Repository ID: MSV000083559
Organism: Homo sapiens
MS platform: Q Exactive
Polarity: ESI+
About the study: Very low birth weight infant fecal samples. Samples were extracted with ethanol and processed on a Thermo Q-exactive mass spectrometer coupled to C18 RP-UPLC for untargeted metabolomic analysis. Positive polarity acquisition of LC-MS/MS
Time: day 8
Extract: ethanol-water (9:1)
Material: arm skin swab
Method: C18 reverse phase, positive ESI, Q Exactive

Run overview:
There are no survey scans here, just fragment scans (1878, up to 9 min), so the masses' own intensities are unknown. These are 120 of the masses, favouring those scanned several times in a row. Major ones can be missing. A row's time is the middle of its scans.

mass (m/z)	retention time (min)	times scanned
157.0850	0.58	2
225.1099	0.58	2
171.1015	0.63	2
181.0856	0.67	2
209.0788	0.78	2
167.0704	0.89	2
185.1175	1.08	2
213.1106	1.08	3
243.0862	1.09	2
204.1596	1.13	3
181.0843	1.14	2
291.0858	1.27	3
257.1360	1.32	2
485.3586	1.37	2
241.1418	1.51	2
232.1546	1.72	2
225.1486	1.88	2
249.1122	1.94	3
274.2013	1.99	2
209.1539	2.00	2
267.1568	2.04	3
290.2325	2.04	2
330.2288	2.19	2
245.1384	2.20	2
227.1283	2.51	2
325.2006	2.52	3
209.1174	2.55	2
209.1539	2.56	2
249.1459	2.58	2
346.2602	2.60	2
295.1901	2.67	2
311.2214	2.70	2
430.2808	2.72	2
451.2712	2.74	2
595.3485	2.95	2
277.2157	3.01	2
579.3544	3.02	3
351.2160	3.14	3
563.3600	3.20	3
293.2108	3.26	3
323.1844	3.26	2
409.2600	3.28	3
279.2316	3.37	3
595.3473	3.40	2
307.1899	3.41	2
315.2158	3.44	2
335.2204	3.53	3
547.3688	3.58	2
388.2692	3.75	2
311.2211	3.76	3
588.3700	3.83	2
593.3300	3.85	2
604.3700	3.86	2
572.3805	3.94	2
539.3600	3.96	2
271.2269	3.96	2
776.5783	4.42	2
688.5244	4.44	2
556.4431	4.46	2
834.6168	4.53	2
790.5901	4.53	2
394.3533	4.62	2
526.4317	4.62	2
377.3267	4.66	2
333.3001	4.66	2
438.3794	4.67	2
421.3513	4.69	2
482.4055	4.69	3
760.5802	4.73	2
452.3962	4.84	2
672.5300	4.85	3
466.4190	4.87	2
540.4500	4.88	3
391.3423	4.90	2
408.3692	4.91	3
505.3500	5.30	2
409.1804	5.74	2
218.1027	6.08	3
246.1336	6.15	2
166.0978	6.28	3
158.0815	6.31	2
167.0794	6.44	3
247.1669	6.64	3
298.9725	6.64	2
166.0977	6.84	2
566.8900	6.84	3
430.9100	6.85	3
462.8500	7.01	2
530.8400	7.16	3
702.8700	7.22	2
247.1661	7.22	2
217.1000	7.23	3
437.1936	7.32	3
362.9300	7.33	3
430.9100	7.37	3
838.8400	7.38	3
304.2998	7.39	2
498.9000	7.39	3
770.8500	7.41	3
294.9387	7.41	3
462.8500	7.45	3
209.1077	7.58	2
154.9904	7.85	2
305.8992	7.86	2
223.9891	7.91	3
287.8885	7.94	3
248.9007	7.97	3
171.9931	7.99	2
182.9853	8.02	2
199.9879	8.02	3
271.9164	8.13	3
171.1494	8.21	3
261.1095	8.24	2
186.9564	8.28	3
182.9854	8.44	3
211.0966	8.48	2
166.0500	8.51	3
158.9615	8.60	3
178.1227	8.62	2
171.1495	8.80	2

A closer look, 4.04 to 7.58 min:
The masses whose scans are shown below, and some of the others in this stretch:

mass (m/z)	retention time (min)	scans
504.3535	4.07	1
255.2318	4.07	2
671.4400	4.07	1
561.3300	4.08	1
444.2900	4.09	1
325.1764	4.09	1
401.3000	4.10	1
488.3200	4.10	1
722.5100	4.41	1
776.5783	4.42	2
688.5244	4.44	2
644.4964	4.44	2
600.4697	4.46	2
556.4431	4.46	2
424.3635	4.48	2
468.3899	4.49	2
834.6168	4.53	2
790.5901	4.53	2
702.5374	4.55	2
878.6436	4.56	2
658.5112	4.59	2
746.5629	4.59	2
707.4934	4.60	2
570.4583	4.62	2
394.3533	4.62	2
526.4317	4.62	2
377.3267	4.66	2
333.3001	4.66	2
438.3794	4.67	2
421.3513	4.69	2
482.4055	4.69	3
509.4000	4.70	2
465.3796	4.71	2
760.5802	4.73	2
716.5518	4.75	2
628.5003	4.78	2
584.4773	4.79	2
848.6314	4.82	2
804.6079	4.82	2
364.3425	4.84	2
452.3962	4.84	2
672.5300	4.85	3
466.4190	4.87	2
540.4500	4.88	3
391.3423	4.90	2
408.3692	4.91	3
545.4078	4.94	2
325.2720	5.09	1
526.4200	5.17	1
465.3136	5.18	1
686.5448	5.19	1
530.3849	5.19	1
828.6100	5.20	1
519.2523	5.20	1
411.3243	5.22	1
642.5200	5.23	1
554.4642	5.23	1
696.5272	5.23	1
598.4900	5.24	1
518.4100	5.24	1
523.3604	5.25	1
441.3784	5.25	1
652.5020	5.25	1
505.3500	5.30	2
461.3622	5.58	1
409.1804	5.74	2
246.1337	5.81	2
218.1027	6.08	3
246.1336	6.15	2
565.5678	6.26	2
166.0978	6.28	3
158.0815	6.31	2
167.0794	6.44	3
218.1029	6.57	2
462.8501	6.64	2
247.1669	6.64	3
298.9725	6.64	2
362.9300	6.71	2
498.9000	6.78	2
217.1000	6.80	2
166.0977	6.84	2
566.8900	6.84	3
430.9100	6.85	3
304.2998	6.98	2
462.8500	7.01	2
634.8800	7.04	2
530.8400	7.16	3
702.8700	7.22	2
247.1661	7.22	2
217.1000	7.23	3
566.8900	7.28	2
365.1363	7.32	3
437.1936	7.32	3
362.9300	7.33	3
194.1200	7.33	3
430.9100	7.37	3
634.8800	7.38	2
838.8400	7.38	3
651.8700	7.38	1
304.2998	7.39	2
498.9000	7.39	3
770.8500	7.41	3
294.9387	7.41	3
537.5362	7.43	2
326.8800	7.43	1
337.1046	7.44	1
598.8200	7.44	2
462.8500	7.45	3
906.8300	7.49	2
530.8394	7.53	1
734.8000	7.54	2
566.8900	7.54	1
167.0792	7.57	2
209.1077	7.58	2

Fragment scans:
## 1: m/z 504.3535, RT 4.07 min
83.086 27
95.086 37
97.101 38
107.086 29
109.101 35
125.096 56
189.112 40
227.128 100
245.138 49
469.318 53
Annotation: Ion formula probably C26H50NO8+.
Peak formulas, by exact mass:
  83.086 C6H11+
  95.086 C7H11+
  97.101 C7H13+
  107.086 C8H11+
  109.101 C8H13+
  125.096 C8H13O+
  189.112 C9H17O4+
  227.128 C12H19O4+
  245.138 C12H21O5+
  469.318 C26H45O7+ (loss of H2O + NH3)

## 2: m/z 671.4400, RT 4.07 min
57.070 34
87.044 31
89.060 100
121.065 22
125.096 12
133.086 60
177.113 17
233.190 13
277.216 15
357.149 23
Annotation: By mass alone: 89.060 C4H9O2+, 87.044 C4H7O2+, 57.070 C4H9+. Candidate ion formulas, none certain: C36H63O11+, score 0.12. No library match.

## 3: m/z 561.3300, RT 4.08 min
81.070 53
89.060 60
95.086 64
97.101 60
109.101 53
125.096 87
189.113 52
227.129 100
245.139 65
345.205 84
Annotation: By mass alone: 109.101 C8H13+, 97.101 C7H13+, 95.086 C7H11+, 89.060 C4H9O2+, 81.070 C6H9+. Candidate ion formulas, none certain: C28H49O11+, score 0.10. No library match.

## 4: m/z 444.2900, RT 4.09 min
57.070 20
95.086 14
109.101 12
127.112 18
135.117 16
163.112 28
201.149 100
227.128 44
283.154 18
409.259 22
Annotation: By mass alone: 135.117 C10H15+, 109.101 C8H13+, 95.086 C7H11+, 57.070 C4H9+. No confident formula. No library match.

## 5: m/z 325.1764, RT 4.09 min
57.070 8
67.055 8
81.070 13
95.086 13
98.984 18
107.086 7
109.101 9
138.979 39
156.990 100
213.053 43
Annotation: Likely formula C14H29O6P ([M+H]+, ion C14H30O6P+). (p = 0.85).
Peak formulas, by exact mass:
  57.070 C4H9+
  67.055 C5H7+
  81.070 C6H9+
  95.086 C7H11+
  98.984 H4O4P+
  107.086 C8H11+
  109.101 C8H13+
  138.979 C2H4O5P+ (loss of C12H26O)
  156.990 C2H6O6P+ (loss of C12H24)
  213.053 C6H14O6P+ (loss of C8H16)

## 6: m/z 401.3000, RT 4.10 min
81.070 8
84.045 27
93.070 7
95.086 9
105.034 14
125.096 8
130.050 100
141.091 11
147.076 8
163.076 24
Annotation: Likely formula C21H40N2O5 ([M+H]+, ion C21H41N2O5+). (p = 0.99). Likely class: Carboxylic acids and derivatives.
Peak formulas, by exact mass:
  81.070 C6H9+
  84.045 C4H6NO+
  93.070 C7H9+
  95.086 C7H11+
  105.034 C7H5O+
  125.096 C8H13O+
  130.050 C5H8NO3+
  141.091 C8H13O2+
  147.076 C5H11N2O3+
  163.076 C10H11O2+

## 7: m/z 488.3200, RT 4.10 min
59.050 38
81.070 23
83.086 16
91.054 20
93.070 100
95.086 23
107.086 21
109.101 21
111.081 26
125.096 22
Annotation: By mass alone: 109.101 C8H13+, 107.086 C8H11+, 95.086 C7H11+, 93.070 C7H9+, 91.054 C7H7+, 83.086 C6H11+, 81.070 C6H9+, 59.050 C3H7O+. Candidate ion formulas, none certain: C25H46NO8+, score 0.17. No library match.

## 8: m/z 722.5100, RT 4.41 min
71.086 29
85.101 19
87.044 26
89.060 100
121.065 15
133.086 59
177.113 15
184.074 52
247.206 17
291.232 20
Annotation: The ion is best explained as C41H73NO7P+.
Peak formulas, by exact mass:
  71.086 C5H11+
  85.101 C6H13+
  87.044 C4H7O2+
  121.065 C8H9O+
  184.074 C5H15NO4P+
  247.206 C17H27O+
  291.232 C19H31O2+

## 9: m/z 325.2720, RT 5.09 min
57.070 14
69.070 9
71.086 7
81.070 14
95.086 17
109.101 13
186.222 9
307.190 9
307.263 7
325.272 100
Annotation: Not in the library, but it fragments like FOH 18:2 offset by +58.0055 = +C2H2O2. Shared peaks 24, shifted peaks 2. That gives C20H36O3 ([M+H]+). Treat the relationship as a lead only.
Peak formulas, by exact mass:
  57.070 C4H9+
  69.070 C5H9+
  71.086 C5H11+
  81.070 C6H9+
  95.086 C7H11+
  109.101 C8H13+
  307.263 C20H35O2+ (loss of H2O)
  325.272 C20H37O3+ (precursor)

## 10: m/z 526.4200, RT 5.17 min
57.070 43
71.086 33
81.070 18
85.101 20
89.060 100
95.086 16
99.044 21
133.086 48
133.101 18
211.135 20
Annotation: By mass alone: 133.101 C10H13+, 95.086 C7H11+, 89.060 C4H9O2+, 85.101 C6H13+, 81.070 C6H9+, 71.086 C5H11+, 57.070 C4H9+. No confident formula. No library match.

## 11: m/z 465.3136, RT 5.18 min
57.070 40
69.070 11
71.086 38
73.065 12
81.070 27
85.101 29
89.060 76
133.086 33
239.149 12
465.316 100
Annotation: By mass alone: 89.060 C4H9O2+, 85.101 C6H13+, 81.070 C6H9+, 71.086 C5H11+, 69.070 C5H9+, 57.070 C4H9+. No confident formula. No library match.

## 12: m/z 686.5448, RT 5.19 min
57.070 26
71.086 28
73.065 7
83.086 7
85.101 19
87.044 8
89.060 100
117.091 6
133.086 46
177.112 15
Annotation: [M+NH4]+ of C35H72O11; a weak lead is CCCCCCCCCCCCCCCOCCOCCOCCOCCOCCOCCOCCOCCOCCOCCO or something close to it. (p = 0.53).
Chance of each structure for C35H72O11 [M+NH4]+:
  CCCCCCCCCCCCCCCOCCOCCOCCOCCOCCOCCOCCOCCOCCOCCO, p=0.40
  none of these, p=0.60
Peak formulas, by exact mass:
  57.070 C4H9+
  71.086 C5H11+
  73.065 C4H9O+
  83.086 C6H11+
  85.101 C6H13+
  87.044 C4H7O2+
  89.060 C4H9O2+
  117.091 C6H13O2+
  133.086 C6H13O3+
  177.112 C8H17O4+

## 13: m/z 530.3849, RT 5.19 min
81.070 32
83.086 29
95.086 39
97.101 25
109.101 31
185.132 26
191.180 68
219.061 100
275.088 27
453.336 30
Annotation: Likely formula C32H48O5 ([M+NH4]+, ion C32H52NO5+). A better scan would help confirm this. (p = 0.89).
Peak formulas, by exact mass:
  81.070 C6H9+
  83.086 C6H11+
  95.086 C7H11+
  97.101 C7H13+
  109.101 C8H13+
  185.132 C14H17+
  191.180 C14H23+
  453.336 C30H45O3+ (loss of C2H7NO2)

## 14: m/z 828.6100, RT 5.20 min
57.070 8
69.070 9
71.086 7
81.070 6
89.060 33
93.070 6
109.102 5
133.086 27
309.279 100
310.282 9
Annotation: [M+NH4]+ of C42H82O14; a weak lead is CCCCCCCCC=CCCCCCCCC(=O)OCCOCCOCCOCCOCCOCCOCCOCCOCCOCCOCCOCCO or something close to it. (p = 0.66).
Peak formulas, by exact mass:
  57.070 C4H9+
  69.070 C5H9+
  71.086 C5H11+
  81.070 C6H9+
  89.060 C4H9O2+
  93.070 C7H9+
  109.102 C8H13+
  133.086 C6H13O3+
  309.279 C20H37O2+

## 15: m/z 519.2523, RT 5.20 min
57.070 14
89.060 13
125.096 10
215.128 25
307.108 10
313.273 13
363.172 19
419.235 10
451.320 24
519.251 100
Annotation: By mass alone: 89.060 C4H9O2+, 57.070 C4H9+. No confident formula. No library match.

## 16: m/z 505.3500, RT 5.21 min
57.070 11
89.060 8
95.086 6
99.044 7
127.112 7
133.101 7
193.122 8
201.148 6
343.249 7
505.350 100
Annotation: Ion formula probably C30H49O6+. A better scan would help confirm this. (p = 0.61).
Peak formulas, by exact mass:
  57.070 C4H9+
  95.086 C7H11+
  99.044 C5H7O2+
  127.112 C8H15O+
  133.101 C10H13+
  193.122 C12H17O2+
  201.148 C11H21O3+
  343.249 C19H35O5+ (loss of C11H14O)
  505.350 C30H49O6+ (precursor)

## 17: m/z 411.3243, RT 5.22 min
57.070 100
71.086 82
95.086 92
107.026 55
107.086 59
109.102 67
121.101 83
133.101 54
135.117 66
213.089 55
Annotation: Composition C28H43O2+; not identified further. A better scan would help confirm this. (p = 0.92).
Peak formulas, by exact mass:
  57.070 C4H9+
  71.086 C5H11+
  95.086 C7H11+
  107.086 C8H11+
  109.102 C8H13+
  121.101 C9H13+
  133.101 C10H13+
  135.117 C10H15+

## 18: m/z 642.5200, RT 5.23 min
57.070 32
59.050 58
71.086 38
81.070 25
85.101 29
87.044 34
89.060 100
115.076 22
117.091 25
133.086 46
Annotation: Likely formula C33H68O10 ([M+NH4]+, ion C33H72NO10+). A better scan would help confirm this. (p = 0.72).
Chance of each structure for C33H68O10 [M+NH4]+:
  CCCCCCCCCCCCCCCOCCOCCOCCOCCOCCOCCOCCOCCOCCO, p=0.41
  none of these, p=0.59
Peak formulas, by exact mass:
  57.070 C4H9+
  59.050 C3H7O+
  71.086 C5H11+
  81.070 C6H9+
  85.101 C6H13+
  87.044 C4H7O2+
  89.060 C4H9O2+
  115.076 C6H11O2+
  117.091 C6H13O2+
  133.086 C6H13O3+

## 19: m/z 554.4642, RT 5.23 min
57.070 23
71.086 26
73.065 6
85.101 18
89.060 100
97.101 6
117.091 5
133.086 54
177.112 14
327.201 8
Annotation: [M+NH4]+ of C29H60O8; a weak lead is CCCCCCCCCCCCCCCOCCOCCOCCOCCOCCOCCOCCO or something close to it. (p = 0.65). Likely class: Organooxygen compounds.
Peak formulas, by exact mass:
  57.070 C4H9+
  71.086 C5H11+
  73.065 C4H9O+
  85.101 C6H13+
  97.101 C7H13+
  117.091 C6H13O2+
  327.201 C14H31O8+

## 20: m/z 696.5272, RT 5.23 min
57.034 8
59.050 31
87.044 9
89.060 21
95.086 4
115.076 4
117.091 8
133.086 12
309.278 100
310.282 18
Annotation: Likely formula C36H70O11 ([M+NH4]+, ion C36H74NO11+). (p = 0.85).
Chance of each structure for C36H70O11 [M+NH4]+:
  CCCCCCCCC=CCCCCCCCC(=O)OCCOCCOCCOCCOCCOCCOCCOCCOCCO, p=0.45
  none of these, p=0.55
Peak formulas, by exact mass:
  57.034 C3H5O+
  59.050 C3H7O+
  87.044 C4H7O2+
  89.060 C4H9O2+
  95.086 C7H11+
  115.076 C6H11O2+
  117.091 C6H13O2+
  133.086 C6H13O3+
  309.278 C20H37O2+

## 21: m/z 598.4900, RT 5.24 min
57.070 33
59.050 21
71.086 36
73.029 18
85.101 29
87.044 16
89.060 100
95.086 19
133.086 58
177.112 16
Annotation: Likely formula C31H64O9 ([M+NH4]+, ion C31H68NO9+). (p = 0.78). Likely class: Organooxygen compounds.
Chance of each structure for C31H64O9 [M+NH4]+:
  CCCCCCCCCCCCCCCOCCOCCOCCOCCOCCOCCOCCOCCO, p=0.32
  CC(C)CCCC(C)CCCC(C)CCOCCOCCOCCOCCOCCOCCOCCOCCO, p=0.06
  none of these, p=0.62
Peak formulas, by exact mass:
  57.070 C4H9+
  59.050 C3H7O+
  71.086 C5H11+
  73.029 C3H5O2+
  85.101 C6H13+
  87.044 C4H7O2+
  95.086 C7H11+

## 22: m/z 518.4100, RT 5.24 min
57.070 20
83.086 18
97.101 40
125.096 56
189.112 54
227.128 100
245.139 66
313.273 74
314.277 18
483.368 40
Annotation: Ion formula probably C28H56NO7+.
Peak formulas, by exact mass:
  57.070 C4H9+
  83.086 C6H11+
  97.101 C7H13+
  125.096 C8H13O+
  189.112 C9H17O4+
  227.128 C12H19O4+
  245.139 C12H21O5+
  313.273 C19H37O3+
  483.368 C28H51O6+ (loss of H2O + NH3)

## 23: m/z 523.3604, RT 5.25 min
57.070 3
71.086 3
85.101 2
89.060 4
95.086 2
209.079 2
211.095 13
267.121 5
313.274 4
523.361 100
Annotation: Ion formula probably C28H52NaO7+.
Peak formulas, by exact mass:
  57.070 C4H9+
  71.086 C5H11+
  85.101 C6H13+
  95.086 C7H11+
  209.079 C9H14NaO4+
  211.095 C9H16NaO4+
  267.121 C12H20NaO5+
  313.274 C19H37O3+
  523.361 C28H52NaO7+ (precursor)

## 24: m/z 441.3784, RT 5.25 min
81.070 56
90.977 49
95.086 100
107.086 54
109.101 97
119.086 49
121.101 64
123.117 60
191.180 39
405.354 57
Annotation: By mass alone: 123.117 C9H15+, 121.101 C9H13+, 119.086 C9H11+, 109.101 C8H13+, 107.086 C8H11+, 95.086 C7H11+, 81.070 C6H9+. Candidate ion formulas, none certain: C27H53O2S+, score 0.22. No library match.

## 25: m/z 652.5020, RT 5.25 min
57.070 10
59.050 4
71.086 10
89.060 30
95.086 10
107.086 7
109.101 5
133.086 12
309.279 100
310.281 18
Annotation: [M+NH4]+ of C34H66O10; a weak lead is CCCCCCCCC=CCCCCCCCC(=O)OCCOCCOCCOCCOCCOCCOCCOCCO or something close to it. (p = 0.57). Likely class: Fatty Acyls.
Peak formulas, by exact mass:
  57.070 C4H9+
  59.050 C3H7O+
  71.086 C5H11+
  95.086 C7H11+
  107.086 C8H11+
  109.101 C8H13+
  309.279 C20H37O2+

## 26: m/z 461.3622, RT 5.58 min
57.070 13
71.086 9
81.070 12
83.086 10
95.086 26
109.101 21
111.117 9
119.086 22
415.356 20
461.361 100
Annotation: Ion formula probably C29H49O4+. (p = 0.79).
Peak formulas, by exact mass:
  57.070 C4H9+
  71.086 C5H11+
  81.070 C6H9+
  83.086 C6H11+
  95.086 C7H11+
  109.101 C8H13+
  111.117 C8H15+
  119.086 C9H11+
  415.356 C28H47O2+ (loss of CH2O2)
  461.361 C29H49O4+ (precursor)

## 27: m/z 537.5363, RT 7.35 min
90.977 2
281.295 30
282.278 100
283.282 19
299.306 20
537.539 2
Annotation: [M+H]+ of C34H68N2O2; a weak lead is N-[2-(hexadecanoylamino)ethyl]hexadecanamide, CCCCCCCCCCCCCCCC(=O)NCCNC(=O)CCCCCCCCCCCCCCC or something close to it. (p = 0.68).
Peak formulas, by exact mass:
  281.295 C18H37N2+
  282.278 C18H36NO+
  299.306 C18H39N2O+
  537.539 C34H69N2O2+ (precursor)

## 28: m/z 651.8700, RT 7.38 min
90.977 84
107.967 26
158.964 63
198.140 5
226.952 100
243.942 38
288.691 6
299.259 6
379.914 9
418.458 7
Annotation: Reads as inorganic or metal-containing ion. (p = 0.80)

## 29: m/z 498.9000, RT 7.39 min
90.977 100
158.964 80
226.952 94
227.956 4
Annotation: Reads as salt cluster ion. (p = 0.96)

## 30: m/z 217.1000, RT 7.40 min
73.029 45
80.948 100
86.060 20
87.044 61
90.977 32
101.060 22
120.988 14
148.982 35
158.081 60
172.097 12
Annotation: By mass alone: 87.044 C4H7O2+, 86.060 C4H8NO+, 73.029 C3H5O2+. No confident formula. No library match.

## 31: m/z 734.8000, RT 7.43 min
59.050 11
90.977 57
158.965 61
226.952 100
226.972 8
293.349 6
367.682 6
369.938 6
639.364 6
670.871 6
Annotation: Reads as salt cluster ion (C8H4O10Cl2F12Na6K+). (p = 0.60)

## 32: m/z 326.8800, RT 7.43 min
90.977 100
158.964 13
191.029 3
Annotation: Reads as inorganic or metal-containing ion. A better scan would help confirm this. (p = 0.77)

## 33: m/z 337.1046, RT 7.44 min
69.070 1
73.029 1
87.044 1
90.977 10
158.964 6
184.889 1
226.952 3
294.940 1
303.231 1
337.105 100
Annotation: Composition C18H18NaO5+; not identified further. Another ion of the same compound would help confirm this.

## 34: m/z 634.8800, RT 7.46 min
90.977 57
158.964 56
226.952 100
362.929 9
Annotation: Reads as salt cluster ion. (p = 0.80)

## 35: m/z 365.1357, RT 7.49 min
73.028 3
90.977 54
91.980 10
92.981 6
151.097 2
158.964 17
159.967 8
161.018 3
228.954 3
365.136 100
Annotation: Composition C20H22NaO5+; not identified further. Another ion of the same compound would help confirm this.

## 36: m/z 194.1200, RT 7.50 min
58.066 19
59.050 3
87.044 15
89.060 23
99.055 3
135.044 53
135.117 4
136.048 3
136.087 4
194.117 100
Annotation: Likely formula C11H15NO2 ([M+H]+, ion C11H16NO2+). (p = 0.81).
Peak formulas, by exact mass:
  58.066 C3H8N+ (loss of C8H8O2)
  59.050 C3H7O+ (loss of C8H9NO)
  87.044 C4H7O2+ (loss of C7H9N)
  135.044 C8H7O2+ (loss of C3H9N)
  135.117 C10H15+ (loss of CHNO2)
  194.117 C11H16NO2+ (precursor)

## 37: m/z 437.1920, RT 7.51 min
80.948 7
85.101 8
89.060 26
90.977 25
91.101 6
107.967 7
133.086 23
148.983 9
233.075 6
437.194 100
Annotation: Ion formula probably C24H30NaO6+. A better scan would help confirm this.

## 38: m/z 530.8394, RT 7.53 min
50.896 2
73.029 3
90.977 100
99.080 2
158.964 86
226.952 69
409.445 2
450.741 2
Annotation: Reads as salt cluster ion (C5H9O12Cl2Na7K+). (p = 0.85)

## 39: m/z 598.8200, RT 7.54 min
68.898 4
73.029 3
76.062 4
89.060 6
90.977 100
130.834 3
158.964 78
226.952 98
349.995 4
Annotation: Reads as inorganic or metal-containing ion. (p = 0.80)

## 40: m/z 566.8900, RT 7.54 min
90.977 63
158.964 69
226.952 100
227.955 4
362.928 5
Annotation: Reads as salt cluster ion. (p = 0.80)

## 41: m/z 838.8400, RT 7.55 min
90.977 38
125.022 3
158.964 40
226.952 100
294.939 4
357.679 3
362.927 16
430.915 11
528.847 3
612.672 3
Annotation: Reads as salt cluster ion. A better scan would help confirm this. (p = 0.75)

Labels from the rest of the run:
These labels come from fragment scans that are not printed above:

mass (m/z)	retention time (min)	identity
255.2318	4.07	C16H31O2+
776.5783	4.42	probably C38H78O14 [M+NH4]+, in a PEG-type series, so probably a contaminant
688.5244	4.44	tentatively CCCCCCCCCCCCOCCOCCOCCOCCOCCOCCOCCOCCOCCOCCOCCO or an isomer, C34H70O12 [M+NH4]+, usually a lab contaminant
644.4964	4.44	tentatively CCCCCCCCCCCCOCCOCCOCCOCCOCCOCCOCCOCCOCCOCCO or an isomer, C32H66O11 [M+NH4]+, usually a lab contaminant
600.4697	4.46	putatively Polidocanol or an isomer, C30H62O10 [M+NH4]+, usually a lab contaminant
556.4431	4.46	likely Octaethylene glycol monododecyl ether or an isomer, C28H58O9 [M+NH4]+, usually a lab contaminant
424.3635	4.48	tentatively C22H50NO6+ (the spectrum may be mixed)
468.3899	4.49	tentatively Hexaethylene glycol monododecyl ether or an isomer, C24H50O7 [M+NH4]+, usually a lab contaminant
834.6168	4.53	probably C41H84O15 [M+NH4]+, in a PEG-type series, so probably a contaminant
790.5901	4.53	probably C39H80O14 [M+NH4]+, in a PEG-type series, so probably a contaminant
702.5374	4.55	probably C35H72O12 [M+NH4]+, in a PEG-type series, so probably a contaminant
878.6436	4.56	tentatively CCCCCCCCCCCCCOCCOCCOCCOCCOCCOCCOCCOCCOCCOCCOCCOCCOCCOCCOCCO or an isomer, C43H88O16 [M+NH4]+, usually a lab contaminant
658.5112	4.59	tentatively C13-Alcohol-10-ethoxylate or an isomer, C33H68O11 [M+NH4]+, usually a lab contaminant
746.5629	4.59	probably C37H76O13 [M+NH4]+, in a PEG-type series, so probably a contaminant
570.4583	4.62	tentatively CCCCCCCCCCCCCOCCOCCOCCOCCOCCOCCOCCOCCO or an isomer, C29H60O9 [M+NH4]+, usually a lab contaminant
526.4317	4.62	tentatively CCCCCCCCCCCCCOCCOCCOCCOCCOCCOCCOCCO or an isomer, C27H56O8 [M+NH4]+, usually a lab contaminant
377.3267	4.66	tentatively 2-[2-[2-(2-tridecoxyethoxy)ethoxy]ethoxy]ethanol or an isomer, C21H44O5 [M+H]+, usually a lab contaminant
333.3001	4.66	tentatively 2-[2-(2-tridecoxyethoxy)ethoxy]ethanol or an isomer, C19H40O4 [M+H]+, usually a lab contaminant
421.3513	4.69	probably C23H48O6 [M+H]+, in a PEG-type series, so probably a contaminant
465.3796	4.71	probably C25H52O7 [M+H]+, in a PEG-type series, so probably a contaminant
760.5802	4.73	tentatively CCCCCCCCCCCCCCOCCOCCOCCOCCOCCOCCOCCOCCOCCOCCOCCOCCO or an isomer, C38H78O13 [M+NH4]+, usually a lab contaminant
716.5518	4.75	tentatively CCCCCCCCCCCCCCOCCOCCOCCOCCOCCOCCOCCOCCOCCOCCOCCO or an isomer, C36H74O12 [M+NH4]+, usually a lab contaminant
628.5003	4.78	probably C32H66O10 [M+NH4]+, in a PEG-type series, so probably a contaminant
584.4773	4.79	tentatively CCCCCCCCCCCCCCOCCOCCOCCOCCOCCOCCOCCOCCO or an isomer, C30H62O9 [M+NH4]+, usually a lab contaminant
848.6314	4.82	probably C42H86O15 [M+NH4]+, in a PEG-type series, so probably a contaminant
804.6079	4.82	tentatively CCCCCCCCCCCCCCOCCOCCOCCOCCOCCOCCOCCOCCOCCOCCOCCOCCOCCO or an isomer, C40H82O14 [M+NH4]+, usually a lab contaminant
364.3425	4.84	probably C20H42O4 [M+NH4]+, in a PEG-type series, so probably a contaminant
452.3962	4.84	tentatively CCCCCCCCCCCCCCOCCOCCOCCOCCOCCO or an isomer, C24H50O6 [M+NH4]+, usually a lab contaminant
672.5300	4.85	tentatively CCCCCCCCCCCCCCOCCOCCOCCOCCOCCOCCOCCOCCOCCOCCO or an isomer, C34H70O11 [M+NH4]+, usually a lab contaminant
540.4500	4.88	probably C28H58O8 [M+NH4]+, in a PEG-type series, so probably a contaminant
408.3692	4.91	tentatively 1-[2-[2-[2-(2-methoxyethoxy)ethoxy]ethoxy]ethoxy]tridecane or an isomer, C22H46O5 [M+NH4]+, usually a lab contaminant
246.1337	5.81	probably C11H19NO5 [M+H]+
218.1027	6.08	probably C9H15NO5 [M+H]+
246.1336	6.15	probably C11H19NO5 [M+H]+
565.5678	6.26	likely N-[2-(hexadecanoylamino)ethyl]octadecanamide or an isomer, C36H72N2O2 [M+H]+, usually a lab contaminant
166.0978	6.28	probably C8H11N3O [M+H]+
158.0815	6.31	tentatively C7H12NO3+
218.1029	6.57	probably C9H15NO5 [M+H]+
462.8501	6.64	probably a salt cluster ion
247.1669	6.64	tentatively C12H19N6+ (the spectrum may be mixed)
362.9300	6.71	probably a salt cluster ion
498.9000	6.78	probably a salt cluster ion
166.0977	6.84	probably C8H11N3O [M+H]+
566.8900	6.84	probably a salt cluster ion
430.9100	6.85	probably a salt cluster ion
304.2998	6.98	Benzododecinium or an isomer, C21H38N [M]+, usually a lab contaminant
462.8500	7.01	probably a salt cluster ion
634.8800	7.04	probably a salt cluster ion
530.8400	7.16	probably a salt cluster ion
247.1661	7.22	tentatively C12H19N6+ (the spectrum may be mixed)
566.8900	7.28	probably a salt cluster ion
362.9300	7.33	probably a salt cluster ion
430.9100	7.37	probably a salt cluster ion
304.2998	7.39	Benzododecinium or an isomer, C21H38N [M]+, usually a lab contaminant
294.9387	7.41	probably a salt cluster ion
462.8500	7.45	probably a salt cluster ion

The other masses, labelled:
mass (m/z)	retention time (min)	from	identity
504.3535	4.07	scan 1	tentatively C26H50NO8+
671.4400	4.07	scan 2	unknown
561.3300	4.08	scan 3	unknown
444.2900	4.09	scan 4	unknown
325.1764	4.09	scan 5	probably C14H29O6P [M+H]+
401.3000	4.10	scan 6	probably C21H40N2O5 [M+H]+
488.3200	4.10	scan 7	unknown
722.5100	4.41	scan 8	C41H73NO7P+
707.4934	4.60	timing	probably [M+Na]+ of the molecule that gives 702.5374 (C35H72O12), in a PEG-type series, so probably a contaminant
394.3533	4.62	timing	probably [M+NH4]+ of the molecule that gives 377.3267 (C21H44O5), usually a lab contaminant
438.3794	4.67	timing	probably [M+NH4]+ of the molecule that gives 421.3513 (C23H48O6), in a PEG-type series, so probably a contaminant
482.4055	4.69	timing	probably [M+NH4]+ of the molecule that gives 465.3796 (C25H52O7), in a PEG-type series, so probably a contaminant
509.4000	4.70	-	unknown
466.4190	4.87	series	probably an ethoxylated polymer, in a series 44.026 Da apart in neutral mass
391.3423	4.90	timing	probably [M+H]+ of the molecule that gives 408.3692 (C22H46O5), usually a lab contaminant
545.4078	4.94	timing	probably [M+Na]+ of the molecule that gives 540.4500 (C28H58O8), in a PEG-type series, so probably a contaminant
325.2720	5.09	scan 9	probably C20H36O3 [M+H]+
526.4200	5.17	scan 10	unknown
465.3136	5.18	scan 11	unknown
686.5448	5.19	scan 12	tentatively CCCCCCCCCCCCCCCOCCOCCOCCOCCOCCOCCOCCOCCOCCOCCO or an isomer, C35H72O11 [M+NH4]+, usually a lab contaminant
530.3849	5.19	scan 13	probably C32H48O5 [M+NH4]+
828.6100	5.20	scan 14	tentatively CCCCCCCCC=CCCCCCCCC(=O)OCCOCCOCCOCCOCCOCCOCCOCCOCCOCCOCCOCCO or an isomer, C42H82O14 [M+NH4]+, usually a lab contaminant
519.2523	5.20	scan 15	unknown
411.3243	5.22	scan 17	probably C28H43O2+
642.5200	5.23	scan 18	probably C33H68O10 [M+NH4]+, in a PEG-type series, so probably a contaminant
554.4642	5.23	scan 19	tentatively CCCCCCCCCCCCCCCOCCOCCOCCOCCOCCOCCOCCO or an isomer, C29H60O8 [M+NH4]+, usually a lab contaminant
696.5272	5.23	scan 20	probably C36H70O11 [M+NH4]+
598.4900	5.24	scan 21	probably C31H64O9 [M+NH4]+, in a PEG-type series, so probably a contaminant
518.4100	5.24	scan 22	tentatively C28H56NO7+
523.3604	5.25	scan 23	tentatively C28H52NaO7+
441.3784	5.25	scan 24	unknown
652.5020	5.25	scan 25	tentatively CCCCCCCCC=CCCCCCCCC(=O)OCCOCCOCCOCCOCCOCCOCCOCCO or an isomer, C34H66O10 [M+NH4]+, usually a lab contaminant
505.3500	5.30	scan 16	tentatively C30H49O6+
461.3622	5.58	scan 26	tentatively C29H49O4+
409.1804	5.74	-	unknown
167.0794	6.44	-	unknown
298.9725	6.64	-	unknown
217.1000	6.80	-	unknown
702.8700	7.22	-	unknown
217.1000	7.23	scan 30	unknown
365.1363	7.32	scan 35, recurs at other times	probably C20H22NaO5+ (perhaps background, or a peak's tail)
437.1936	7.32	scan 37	tentatively C24H30NaO6+
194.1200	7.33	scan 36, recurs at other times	probably C11H15NO2 [M+H]+ (perhaps background, or a peak's tail)
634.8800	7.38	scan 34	probably a salt cluster ion
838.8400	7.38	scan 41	probably a salt cluster ion
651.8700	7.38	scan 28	probably an inorganic or metal-containing ion
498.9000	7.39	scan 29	probably a salt cluster ion
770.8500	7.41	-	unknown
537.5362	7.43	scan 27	tentatively N-[2-(hexadecanoylamino)ethyl]hexadecanamide or an isomer, C34H68N2O2 [M+H]+, usually a lab contaminant
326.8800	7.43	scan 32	probably an inorganic or metal-containing ion
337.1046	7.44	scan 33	probably C18H18NaO5+
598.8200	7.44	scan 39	probably an inorganic or metal-containing ion
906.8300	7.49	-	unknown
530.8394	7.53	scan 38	probably a salt cluster ion
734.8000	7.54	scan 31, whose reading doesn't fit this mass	unknown
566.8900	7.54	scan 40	probably a salt cluster ion
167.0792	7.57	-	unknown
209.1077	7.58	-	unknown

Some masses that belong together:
- At 4.55 min, 2 masses probably come from one molecule, C35H72O12, in a PEG-type series, so probably a contaminant: 702.5374 [M+NH4]+ and 707.4934 [M+Na]+.
- At 4.66 min, 2 masses probably come from one molecule, tentatively 2-[2-[2-(2-tridecoxyethoxy)ethoxy]ethoxy]ethanol or an isomer (C21H44O5), usually a lab contaminant: 377.3267 [M+H]+ and 394.3533 [M+NH4]+.
- At 4.69 min, 2 masses probably come from one molecule, C23H48O6, in a PEG-type series, so probably a contaminant: 421.3513 [M+H]+ and 438.3794 [M+NH4]+.
- At 4.71 min, 2 masses probably come from one molecule, C25H52O7, in a PEG-type series, so probably a contaminant: 465.3796 [M+H]+ and 482.4055 [M+NH4]+.
- At 4.88 min, 2 masses probably come from one molecule, C28H58O8, in a PEG-type series, so probably a contaminant: 540.4500 [M+NH4]+ and 545.4078 [M+Na]+.
- At 4.91 min, 2 masses probably come from one molecule, tentatively 1-[2-[2-[2-(2-methoxyethoxy)ethoxy]ethoxy]ethoxy]tridecane or an isomer (C22H46O5), usually a lab contaminant: 408.3692 [M+NH4]+ and 391.3423 [M+H]+.